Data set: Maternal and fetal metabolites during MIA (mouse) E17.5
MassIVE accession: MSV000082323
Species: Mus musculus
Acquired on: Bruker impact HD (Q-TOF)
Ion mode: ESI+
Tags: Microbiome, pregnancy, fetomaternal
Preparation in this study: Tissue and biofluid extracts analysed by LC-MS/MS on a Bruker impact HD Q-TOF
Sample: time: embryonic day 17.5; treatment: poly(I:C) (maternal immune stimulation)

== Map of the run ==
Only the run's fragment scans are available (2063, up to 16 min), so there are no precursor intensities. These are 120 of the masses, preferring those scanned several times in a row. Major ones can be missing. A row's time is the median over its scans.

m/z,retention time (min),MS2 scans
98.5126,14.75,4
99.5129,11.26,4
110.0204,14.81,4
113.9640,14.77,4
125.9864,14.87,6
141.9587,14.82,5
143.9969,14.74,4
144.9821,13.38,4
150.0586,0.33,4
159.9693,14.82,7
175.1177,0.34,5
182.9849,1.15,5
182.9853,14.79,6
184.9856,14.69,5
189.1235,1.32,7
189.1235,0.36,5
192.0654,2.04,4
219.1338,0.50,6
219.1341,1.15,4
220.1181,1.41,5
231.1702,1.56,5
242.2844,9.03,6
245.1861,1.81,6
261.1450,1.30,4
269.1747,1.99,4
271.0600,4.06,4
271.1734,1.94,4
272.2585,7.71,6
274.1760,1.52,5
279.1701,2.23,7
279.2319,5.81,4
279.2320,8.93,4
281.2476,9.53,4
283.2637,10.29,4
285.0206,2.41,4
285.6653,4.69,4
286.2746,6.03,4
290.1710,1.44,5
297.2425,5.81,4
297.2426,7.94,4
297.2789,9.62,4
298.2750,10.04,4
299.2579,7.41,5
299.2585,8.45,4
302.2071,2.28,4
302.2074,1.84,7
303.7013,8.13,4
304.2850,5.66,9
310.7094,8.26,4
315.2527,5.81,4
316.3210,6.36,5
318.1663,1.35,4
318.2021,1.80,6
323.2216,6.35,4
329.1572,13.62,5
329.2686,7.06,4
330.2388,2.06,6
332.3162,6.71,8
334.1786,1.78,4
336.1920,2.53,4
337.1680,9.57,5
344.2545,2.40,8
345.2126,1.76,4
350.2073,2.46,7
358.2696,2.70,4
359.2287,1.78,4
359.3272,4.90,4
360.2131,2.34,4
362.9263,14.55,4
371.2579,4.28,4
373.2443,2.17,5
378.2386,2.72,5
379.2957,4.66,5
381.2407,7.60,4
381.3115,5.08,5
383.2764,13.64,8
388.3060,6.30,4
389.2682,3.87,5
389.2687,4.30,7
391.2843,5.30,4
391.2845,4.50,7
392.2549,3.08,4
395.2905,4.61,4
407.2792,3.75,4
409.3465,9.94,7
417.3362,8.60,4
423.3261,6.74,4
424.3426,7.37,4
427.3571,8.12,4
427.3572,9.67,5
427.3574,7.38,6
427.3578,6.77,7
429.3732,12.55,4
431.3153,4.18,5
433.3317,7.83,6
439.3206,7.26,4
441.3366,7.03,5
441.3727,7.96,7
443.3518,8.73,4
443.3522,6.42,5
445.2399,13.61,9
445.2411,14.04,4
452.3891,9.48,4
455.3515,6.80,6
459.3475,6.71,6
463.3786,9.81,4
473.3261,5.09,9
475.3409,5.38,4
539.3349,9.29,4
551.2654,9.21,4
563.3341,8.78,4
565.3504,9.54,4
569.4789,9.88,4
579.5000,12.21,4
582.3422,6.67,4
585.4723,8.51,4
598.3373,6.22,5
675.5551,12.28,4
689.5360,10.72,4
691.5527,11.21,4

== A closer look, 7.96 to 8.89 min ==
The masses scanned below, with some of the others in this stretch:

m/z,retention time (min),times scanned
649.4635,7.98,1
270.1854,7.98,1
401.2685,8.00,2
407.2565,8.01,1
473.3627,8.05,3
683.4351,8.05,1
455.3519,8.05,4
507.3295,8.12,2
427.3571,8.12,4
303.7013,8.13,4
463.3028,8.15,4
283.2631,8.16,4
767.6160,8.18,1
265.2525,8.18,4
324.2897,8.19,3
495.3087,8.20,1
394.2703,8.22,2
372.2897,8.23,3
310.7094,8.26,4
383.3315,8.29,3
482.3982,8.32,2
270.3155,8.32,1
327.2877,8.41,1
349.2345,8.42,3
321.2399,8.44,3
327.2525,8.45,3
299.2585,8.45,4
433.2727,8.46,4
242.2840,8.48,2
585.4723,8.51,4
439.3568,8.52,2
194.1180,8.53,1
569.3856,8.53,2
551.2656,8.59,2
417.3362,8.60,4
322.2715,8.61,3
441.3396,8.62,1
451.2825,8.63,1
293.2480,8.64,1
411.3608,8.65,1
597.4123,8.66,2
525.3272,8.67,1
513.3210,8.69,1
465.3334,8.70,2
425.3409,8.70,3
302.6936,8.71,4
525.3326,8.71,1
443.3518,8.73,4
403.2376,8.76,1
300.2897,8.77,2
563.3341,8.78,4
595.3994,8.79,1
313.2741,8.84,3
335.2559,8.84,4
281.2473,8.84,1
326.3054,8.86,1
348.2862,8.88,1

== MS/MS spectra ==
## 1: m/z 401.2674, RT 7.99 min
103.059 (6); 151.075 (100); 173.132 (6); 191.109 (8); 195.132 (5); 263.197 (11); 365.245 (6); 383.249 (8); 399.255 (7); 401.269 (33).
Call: Ion formula probably C25H37O4+. (p = 0.58).
Assigned peaks: m/z 401.269 C25H37O4+ (precursor); m/z 173.132 C13H17+; m/z 151.075 C9H11O2+
Structure candidates for C25H36O4 [M+H]+, most likely first: 11'-carboxy-gamma-tocotrienol, CC(=CCCC1(C)CCc2cc(O)c(C)c(C)c2O1)CCC=C(C)CCC(=O)O 0.20; CCOC(=O)C(=CCCC(C)=CCc1cc(OC)ccc1OC)CCC=C(C)C 0.12; other 0.68

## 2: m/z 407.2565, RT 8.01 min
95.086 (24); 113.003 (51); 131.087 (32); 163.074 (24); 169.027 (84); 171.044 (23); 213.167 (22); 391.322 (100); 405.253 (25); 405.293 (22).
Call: Ion formula probably C25H36NaO3+. This ion alone may not settle the call. Some main peaks are unassigned, so the spectrum may be mixed.

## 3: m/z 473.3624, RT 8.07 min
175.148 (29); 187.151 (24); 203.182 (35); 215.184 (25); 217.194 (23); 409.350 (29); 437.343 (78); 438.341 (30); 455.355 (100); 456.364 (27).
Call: Ion formula C30H49O4+; adduct and structure open. (p = 1.00).
Assigned peaks: m/z 455.355 C30H47O3+ loss of H2O; m/z 437.343 C30H45O2+ loss of 2 H2O; m/z 409.350 C29H45O+ loss of CH2O2 + H2O; m/z 217.194 C16H25+; m/z 175.148 C13H19+

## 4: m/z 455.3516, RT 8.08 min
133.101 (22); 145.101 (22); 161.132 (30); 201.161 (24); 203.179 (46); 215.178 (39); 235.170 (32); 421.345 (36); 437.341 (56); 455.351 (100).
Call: Ion formula C30H47O3+; adduct and structure open. (p = 1.00). Class: Prenol lipids.
Assigned peaks: m/z 455.351 C30H47O3+ (precursor); m/z 437.341 C30H45O2+ loss of H2O; m/z 235.170 C15H23O2+; m/z 215.178 C16H23+; m/z 203.179 C15H23+; m/z 161.132 C12H17+; m/z 145.101 C11H13+; m/z 133.101 C10H13+

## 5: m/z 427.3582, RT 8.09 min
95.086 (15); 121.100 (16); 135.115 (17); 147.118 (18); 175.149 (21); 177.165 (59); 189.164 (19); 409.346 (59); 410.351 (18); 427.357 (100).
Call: Ion formula C29H47O2+; adduct and structure open. (p = 1.00).
Assigned peaks: m/z 427.357 C29H47O2+ (precursor); m/z 409.346 C29H45O+ loss of H2O; m/z 189.164 C14H21+; m/z 177.165 C13H21+; m/z 175.149 C13H19+; m/z 147.118 C11H15+; m/z 121.100 C9H13+; m/z 95.086 C7H11+

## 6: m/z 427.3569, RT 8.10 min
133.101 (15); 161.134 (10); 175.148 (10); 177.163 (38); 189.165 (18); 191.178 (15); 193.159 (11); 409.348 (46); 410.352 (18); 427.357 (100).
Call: Ion formula C29H47O2+; adduct and structure open. (p = 1.00).
Assigned peaks: m/z 427.357 C29H47O2+ (precursor); m/z 409.348 C29H45O+ loss of H2O; m/z 193.159 C13H21O+; m/z 189.165 C14H21+; m/z 177.163 C13H21+; m/z 175.148 C13H19+; m/z 161.134 C12H17+; m/z 133.101 C10H13+

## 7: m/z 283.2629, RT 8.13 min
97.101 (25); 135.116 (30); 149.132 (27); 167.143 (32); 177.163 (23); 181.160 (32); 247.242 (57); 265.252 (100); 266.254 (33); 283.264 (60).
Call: Ion formula C18H35O2+; adduct and structure open. (p = 1.00).
Assigned peaks: m/z 283.264 C18H35O2+ (precursor); m/z 265.252 C18H33O+ loss of H2O; m/z 247.242 C18H31+ loss of 2 H2O; m/z 181.160 C12H21O+; m/z 167.143 C11H19O+; m/z 149.132 C11H17+; m/z 135.116 C10H15+; m/z 97.101 C7H13+

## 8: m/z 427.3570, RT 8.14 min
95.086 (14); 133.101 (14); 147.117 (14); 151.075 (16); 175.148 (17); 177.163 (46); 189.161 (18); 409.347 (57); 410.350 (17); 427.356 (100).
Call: Ion formula C29H47O2+; adduct and structure open. (p = 1.00).
Assigned peaks: m/z 427.356 C29H47O2+ (precursor); m/z 409.347 C29H45O+ loss of H2O; m/z 177.163 C13H21+; m/z 175.148 C13H19+; m/z 151.075 C9H11O2+; m/z 147.117 C11H15+; m/z 133.101 C10H13+; m/z 95.086 C7H11+

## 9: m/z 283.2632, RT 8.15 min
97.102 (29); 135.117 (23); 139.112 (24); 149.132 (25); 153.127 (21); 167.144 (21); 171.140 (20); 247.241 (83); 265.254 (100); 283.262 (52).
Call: Ion formula C18H35O2+; adduct and structure open. (p = 1.00).
Assigned peaks: m/z 283.262 C18H35O2+ (precursor); m/z 265.254 C18H33O+ loss of H2O; m/z 247.241 C18H31+ loss of 2 H2O; m/z 167.144 C11H19O+; m/z 153.127 C10H17O+; m/z 149.132 C11H17+; m/z 139.112 C9H15O+; m/z 135.117 C10H15+; m/z 97.102 C7H13+

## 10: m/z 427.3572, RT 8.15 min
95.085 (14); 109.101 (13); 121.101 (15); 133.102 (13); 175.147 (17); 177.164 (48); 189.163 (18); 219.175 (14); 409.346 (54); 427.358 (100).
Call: Ion formula C29H47O2+; adduct and structure open. (p = 1.00).
Assigned peaks: m/z 427.358 C29H47O2+ (precursor); m/z 409.346 C29H45O+ loss of H2O; m/z 219.175 C15H23O+; m/z 189.163 C14H21+; m/z 177.164 C13H21+; m/z 175.147 C13H19+; m/z 133.102 C10H13+; m/z 121.101 C9H13+; m/z 109.101 C8H13+; m/z 95.085 C7H11+

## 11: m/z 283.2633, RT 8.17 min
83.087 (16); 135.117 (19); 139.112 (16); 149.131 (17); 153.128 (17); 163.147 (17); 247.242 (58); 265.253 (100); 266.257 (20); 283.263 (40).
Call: Ion formula C18H35O2+; adduct and structure open. (p = 1.00).
Assigned peaks: m/z 283.263 C18H35O2+ (precursor); m/z 265.253 C18H33O+ loss of H2O; m/z 247.242 C18H31+ loss of 2 H2O; m/z 153.128 C10H17O+; m/z 149.131 C11H17+; m/z 139.112 C9H15O+; m/z 135.117 C10H15+; m/z 83.087 C6H11+

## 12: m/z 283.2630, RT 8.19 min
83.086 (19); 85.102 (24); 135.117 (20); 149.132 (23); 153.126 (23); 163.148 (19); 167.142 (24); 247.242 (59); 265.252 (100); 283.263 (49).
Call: Ion formula C18H35O2+; adduct and structure open. (p = 1.00).
Assigned peaks: m/z 283.263 C18H35O2+ (precursor); m/z 265.252 C18H33O+ loss of H2O; m/z 247.242 C18H31+ loss of 2 H2O; m/z 167.142 C11H19O+; m/z 153.126 C10H17O+; m/z 149.132 C11H17+; m/z 135.117 C10H15+; m/z 85.102 C6H13+; m/z 83.086 C6H11+

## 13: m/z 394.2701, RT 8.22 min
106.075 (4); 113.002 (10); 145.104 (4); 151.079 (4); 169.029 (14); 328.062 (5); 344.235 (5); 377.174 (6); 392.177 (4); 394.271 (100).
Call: Ion formula C24H37NNaO2+; adduct and structure open. This ion alone may not settle the call.

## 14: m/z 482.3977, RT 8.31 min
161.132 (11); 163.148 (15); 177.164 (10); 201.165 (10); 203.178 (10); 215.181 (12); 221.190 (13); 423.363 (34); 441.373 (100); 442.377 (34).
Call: Ion formula probably C32H52NO2+. This ion alone may not settle the call. (p = 0.77).
Assigned peaks: m/z 441.373 C30H49O2+ loss of C2H3N; m/z 423.363 C30H47O+ loss of C2H5NO; m/z 221.190 C15H25O+; m/z 215.181 C16H23+; m/z 203.178 C15H23+; m/z 201.165 C15H21+; m/z 177.164 C13H21+; m/z 163.148 C12H19+; m/z 161.132 C12H17+

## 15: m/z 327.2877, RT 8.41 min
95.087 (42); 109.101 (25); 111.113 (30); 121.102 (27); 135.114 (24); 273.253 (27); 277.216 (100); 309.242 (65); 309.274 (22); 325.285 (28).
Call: Fragments with one fitting formula: 121.102 C9H13+, 109.101 C8H13+, 95.087 C7H11+. No formula scored well. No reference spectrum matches.

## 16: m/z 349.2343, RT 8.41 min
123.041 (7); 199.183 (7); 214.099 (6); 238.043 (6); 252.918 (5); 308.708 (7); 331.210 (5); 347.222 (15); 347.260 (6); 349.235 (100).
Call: Ion formula C19H34NaO4+; adduct and structure open. This ion alone may not settle the call.

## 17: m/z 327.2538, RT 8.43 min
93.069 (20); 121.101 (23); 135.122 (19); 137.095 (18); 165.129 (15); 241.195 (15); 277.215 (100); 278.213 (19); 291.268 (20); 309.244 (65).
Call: Ion formula C19H35O4+; adduct and structure open. (p = 0.96).
Assigned peaks: m/z 309.244 C19H33O3+ loss of H2O; m/z 277.215 C18H29O2+; m/z 241.195 C18H25+; m/z 165.129 C11H17O+; m/z 137.095 C9H13O+; m/z 121.101 C9H13+; m/z 93.069 C7H9+

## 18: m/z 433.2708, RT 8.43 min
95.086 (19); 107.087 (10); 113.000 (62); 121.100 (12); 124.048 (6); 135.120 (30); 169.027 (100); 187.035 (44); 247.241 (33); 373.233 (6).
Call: Ion formula probably C22H42O6P+. (p = 0.61).
Assigned peaks: m/z 247.241 C18H31+; m/z 169.027 C4H10O5P+; m/z 113.000 CH6O4P+; m/z 107.087 C8H11+; m/z 95.086 C7H11+
Structure candidates for C22H41O6P [M+H]+, most likely first: CCCCCC=CCC=CCCCCCCC=COCC(O)COP(=O)(O)OC (in silico) 0.14; CCCCCCCCC=CCCCCCCCC(=O)OCC1COP(=O)(OC)O1 0.04; other 0.82

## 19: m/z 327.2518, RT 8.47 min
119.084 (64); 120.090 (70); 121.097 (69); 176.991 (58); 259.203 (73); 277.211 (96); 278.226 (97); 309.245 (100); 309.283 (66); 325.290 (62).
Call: Ion formula probably C19H35O4+.

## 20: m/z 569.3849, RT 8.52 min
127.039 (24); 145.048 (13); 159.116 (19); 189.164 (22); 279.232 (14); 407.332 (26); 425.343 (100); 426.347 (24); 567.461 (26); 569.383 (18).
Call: Ion formula probably C35H53O6+. (p = 0.83).
Assigned peaks: m/z 569.383 C35H53O6+ (precursor); m/z 425.343 C29H45O2+; m/z 407.332 C29H43O+; m/z 279.232 C18H31O2+; m/z 189.164 C14H21+; m/z 159.116 C12H15+; m/z 127.039 C6H7O3+

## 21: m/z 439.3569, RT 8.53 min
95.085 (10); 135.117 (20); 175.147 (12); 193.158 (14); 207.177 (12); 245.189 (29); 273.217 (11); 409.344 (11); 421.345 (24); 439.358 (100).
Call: Ion formula C30H47O2+; adduct and structure open. (p = 1.00).
Assigned peaks: m/z 439.358 C30H47O2+ (precursor); m/z 421.345 C30H45O+ loss of H2O; m/z 409.344 C29H45O+ loss of CH2O; m/z 245.189 C17H25O+; m/z 193.158 C13H21O+; m/z 175.147 C13H19+; m/z 135.117 C10H15+; m/z 95.085 C7H11+

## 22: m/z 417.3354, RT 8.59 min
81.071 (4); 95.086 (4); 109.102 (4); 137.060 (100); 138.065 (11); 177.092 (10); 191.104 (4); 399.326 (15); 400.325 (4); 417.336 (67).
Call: Ion C27H45O3+, likely [M+H]+ of C27H44O3; structure open. (p = 0.74).
Assigned peaks: m/z 417.336 C27H45O3+ (precursor); m/z 399.326 C27H43O2+ loss of H2O; m/z 177.092 C11H13O2+; m/z 137.060 C8H9O2+; m/z 109.102 C8H13+; m/z 95.086 C7H11+; m/z 81.071 C6H9+

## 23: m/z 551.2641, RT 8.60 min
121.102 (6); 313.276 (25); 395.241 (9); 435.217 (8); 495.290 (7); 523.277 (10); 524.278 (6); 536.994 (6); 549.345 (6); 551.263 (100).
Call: Fragments with one fitting formula: 121.102 C9H13+. No formula scored well. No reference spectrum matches.

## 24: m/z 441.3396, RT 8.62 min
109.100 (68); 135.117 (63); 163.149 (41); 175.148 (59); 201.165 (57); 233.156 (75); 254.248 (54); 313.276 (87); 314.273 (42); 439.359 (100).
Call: Fragments with one fitting formula: 163.149 C12H19+, 135.117 C10H15+. No formula scored well. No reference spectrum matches.

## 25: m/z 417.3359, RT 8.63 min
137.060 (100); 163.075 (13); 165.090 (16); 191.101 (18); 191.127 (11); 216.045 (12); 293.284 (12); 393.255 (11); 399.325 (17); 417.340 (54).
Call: Ion formula C27H45O3+; adduct and structure open. (p = 0.98).
Assigned peaks: m/z 417.340 C27H45O3+ (precursor); m/z 399.325 C27H43O2+ loss of H2O; m/z 293.284 C20H37O+; m/z 165.090 C10H13O2+; m/z 163.075 C10H11O2+; m/z 137.060 C8H9O2+

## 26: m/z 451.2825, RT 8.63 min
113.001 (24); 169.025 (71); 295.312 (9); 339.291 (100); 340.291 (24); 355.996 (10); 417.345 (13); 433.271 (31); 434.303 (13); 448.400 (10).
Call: Ion C22H44O7P+, likely [M+H]+ of C22H43O7P; structure open. (p = 0.73).
Assigned peaks: m/z 433.271 C22H42O6P+ loss of H2O; m/z 339.291 C21H39O3+; m/z 169.025 C4H10O5P+; m/z 113.001 CH6O4P+

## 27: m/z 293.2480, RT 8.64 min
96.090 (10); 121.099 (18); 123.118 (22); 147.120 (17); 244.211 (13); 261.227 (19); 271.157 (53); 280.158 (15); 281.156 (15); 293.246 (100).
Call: Ion formula probably C19H33O2+. Some main peaks are unassigned, so the spectrum may be mixed.

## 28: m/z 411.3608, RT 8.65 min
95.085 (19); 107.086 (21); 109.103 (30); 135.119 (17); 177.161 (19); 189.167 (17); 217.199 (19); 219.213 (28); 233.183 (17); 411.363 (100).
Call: Ion formula probably C29H47O+. The call may need more than this one scan. Some main peaks are unassigned, so the spectrum may be mixed.

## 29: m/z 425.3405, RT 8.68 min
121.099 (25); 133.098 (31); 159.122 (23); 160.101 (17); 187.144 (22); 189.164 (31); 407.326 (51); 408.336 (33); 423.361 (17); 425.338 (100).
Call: Ion formula probably C29H45O2+. Some main peaks are unassigned, so the spectrum may be mixed.

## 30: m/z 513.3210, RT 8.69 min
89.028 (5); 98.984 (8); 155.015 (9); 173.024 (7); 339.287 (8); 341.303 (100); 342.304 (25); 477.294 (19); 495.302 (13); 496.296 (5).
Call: Lipid LPG 18:0 (C24H49O9P, [M+H]+); chains and positions are not fixed. (p = 0.90).
Assigned peaks: m/z 477.294 C24H46O7P+ loss of 2 H2O; m/z 341.303 C21H41O3+; m/z 98.984 H4O4P+

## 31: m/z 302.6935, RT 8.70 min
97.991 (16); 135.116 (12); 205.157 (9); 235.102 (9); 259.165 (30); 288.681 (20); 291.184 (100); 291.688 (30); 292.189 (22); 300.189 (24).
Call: No formula scored well. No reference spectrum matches.

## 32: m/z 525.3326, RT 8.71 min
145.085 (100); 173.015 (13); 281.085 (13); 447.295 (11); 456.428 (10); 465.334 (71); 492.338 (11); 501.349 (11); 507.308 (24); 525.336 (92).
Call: No formula scored well. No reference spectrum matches.

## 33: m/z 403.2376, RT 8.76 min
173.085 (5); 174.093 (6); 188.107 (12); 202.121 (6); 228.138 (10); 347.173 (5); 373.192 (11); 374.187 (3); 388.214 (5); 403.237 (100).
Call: Losses from the precursor: C4H8 to 347.173. Ranked ion formulas (unconfirmed): C26H31N2O2+ 0.76; C18H35N4O4S+ 0.24. If right, neutral C26H30N2O2, [M+H]+. Under C26H31N2O2+: assigned product ions: 373.192 C24H25N2O2+, 347.173 C22H23N2O2+, 228.138 C15H18NO+, 202.121 C13H16NO+, 188.107 C12H14NO+, 174.093 C11H12NO+. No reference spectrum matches.

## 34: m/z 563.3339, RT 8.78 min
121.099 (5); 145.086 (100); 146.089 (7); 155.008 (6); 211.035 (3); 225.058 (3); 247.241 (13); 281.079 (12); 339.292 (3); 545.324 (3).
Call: Ranked ion formulas (unconfirmed): C30H47N2O8+ 0.29. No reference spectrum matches.

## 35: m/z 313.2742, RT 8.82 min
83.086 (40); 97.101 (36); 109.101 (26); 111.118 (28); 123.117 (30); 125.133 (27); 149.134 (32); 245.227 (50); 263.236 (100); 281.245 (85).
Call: Ion formula C19H37O3+; adduct and structure open. (p = 1.00).
Assigned peaks: m/z 281.245 C18H33O2+ loss of CH4O; m/z 263.236 C18H31O+; m/z 245.227 C18H29+; m/z 149.134 C11H17+; m/z 125.133 C9H17+; m/z 123.117 C9H15+; m/z 111.118 C8H15+; m/z 109.101 C8H13+; m/z 97.101 C7H13+; m/z 83.086 C6H11+

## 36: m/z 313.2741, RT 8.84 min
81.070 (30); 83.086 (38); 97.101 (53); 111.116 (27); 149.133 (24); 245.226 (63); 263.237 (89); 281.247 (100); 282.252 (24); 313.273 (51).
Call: Ion formula C19H37O3+; adduct and structure open. (p = 1.00).
Assigned peaks: m/z 313.273 C19H37O3+ (precursor); m/z 281.247 C18H33O2+ loss of CH4O; m/z 263.237 C18H31O+; m/z 245.226 C18H29+; m/z 149.133 C11H17+; m/z 111.116 C8H15+; m/z 97.101 C7H13+; m/z 83.086 C6H11+; m/z 81.070 C6H9+

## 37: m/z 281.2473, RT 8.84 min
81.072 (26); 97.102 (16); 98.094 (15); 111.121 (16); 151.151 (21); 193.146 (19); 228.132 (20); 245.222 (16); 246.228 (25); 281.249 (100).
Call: Ion formula probably C18H33O2+. Some main peaks are unassigned, so the spectrum may be mixed.

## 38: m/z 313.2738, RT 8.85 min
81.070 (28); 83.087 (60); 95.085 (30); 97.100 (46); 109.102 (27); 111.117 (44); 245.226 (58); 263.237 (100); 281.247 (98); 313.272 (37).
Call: Ion formula C19H37O3+; adduct and structure open. (p = 1.00).
Assigned peaks: m/z 313.272 C19H37O3+ (precursor); m/z 281.247 C18H33O2+ loss of CH4O; m/z 263.237 C18H31O+; m/z 245.226 C18H29+; m/z 111.117 C8H15+; m/z 109.102 C8H13+; m/z 97.100 C7H13+; m/z 95.085 C7H11+; m/z 83.087 C6H11+; m/z 81.070 C6H9+

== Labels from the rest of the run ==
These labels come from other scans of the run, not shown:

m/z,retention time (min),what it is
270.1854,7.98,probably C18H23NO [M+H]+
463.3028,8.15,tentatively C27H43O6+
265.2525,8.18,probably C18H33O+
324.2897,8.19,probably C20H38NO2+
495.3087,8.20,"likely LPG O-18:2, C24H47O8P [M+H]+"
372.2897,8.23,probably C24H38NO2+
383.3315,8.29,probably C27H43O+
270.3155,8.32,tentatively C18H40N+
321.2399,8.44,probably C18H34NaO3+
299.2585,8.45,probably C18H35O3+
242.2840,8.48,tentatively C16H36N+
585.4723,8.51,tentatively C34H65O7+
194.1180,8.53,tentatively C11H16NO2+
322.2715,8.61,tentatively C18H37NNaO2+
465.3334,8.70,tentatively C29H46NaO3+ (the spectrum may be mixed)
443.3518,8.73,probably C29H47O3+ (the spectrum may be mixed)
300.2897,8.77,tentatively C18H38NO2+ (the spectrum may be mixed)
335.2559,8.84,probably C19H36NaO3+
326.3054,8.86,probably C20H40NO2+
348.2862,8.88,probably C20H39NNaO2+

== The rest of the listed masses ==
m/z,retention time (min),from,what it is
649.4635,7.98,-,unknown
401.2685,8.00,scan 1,tentatively C25H37O4+
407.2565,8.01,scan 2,tentatively C25H36NaO3+ (the spectrum may be mixed)
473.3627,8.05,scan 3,C30H49O4+
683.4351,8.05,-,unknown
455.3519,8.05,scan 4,C30H47O3+
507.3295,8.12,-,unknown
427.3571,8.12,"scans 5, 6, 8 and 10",C29H47O2+
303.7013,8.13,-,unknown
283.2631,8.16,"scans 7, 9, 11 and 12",C18H35O2+
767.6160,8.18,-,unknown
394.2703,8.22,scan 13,probably C24H37NNaO2+
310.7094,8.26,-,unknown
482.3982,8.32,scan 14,tentatively C32H52NO2+
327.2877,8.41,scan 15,unknown
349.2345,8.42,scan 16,probably C19H34NaO4+
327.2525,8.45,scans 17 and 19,C19H35O4+
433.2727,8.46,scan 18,tentatively C22H42O6P+
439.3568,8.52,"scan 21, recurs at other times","C30H47O2+ (perhaps background, or a peak's tail)"
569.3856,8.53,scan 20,tentatively C35H53O6+
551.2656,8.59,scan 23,unknown
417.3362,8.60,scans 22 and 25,probably C27H44O3 [M+H]+
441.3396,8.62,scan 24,unknown
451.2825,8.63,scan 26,probably C22H43O7P [M+H]+
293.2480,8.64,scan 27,tentatively C19H33O2+ (the spectrum may be mixed)
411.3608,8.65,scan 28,tentatively C29H47O+ (the spectrum may be mixed)
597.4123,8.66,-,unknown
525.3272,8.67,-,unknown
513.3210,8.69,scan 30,"LPG 18:0, C24H49O9P [M+H]+"
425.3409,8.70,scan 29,tentatively C29H45O2+ (the spectrum may be mixed)
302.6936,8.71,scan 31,unknown
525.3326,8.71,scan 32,unknown
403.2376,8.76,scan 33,unknown
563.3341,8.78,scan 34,unknown
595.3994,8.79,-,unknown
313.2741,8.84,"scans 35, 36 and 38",C19H37O3+
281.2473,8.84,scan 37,tentatively C18H33O2+ (the spectrum may be mixed)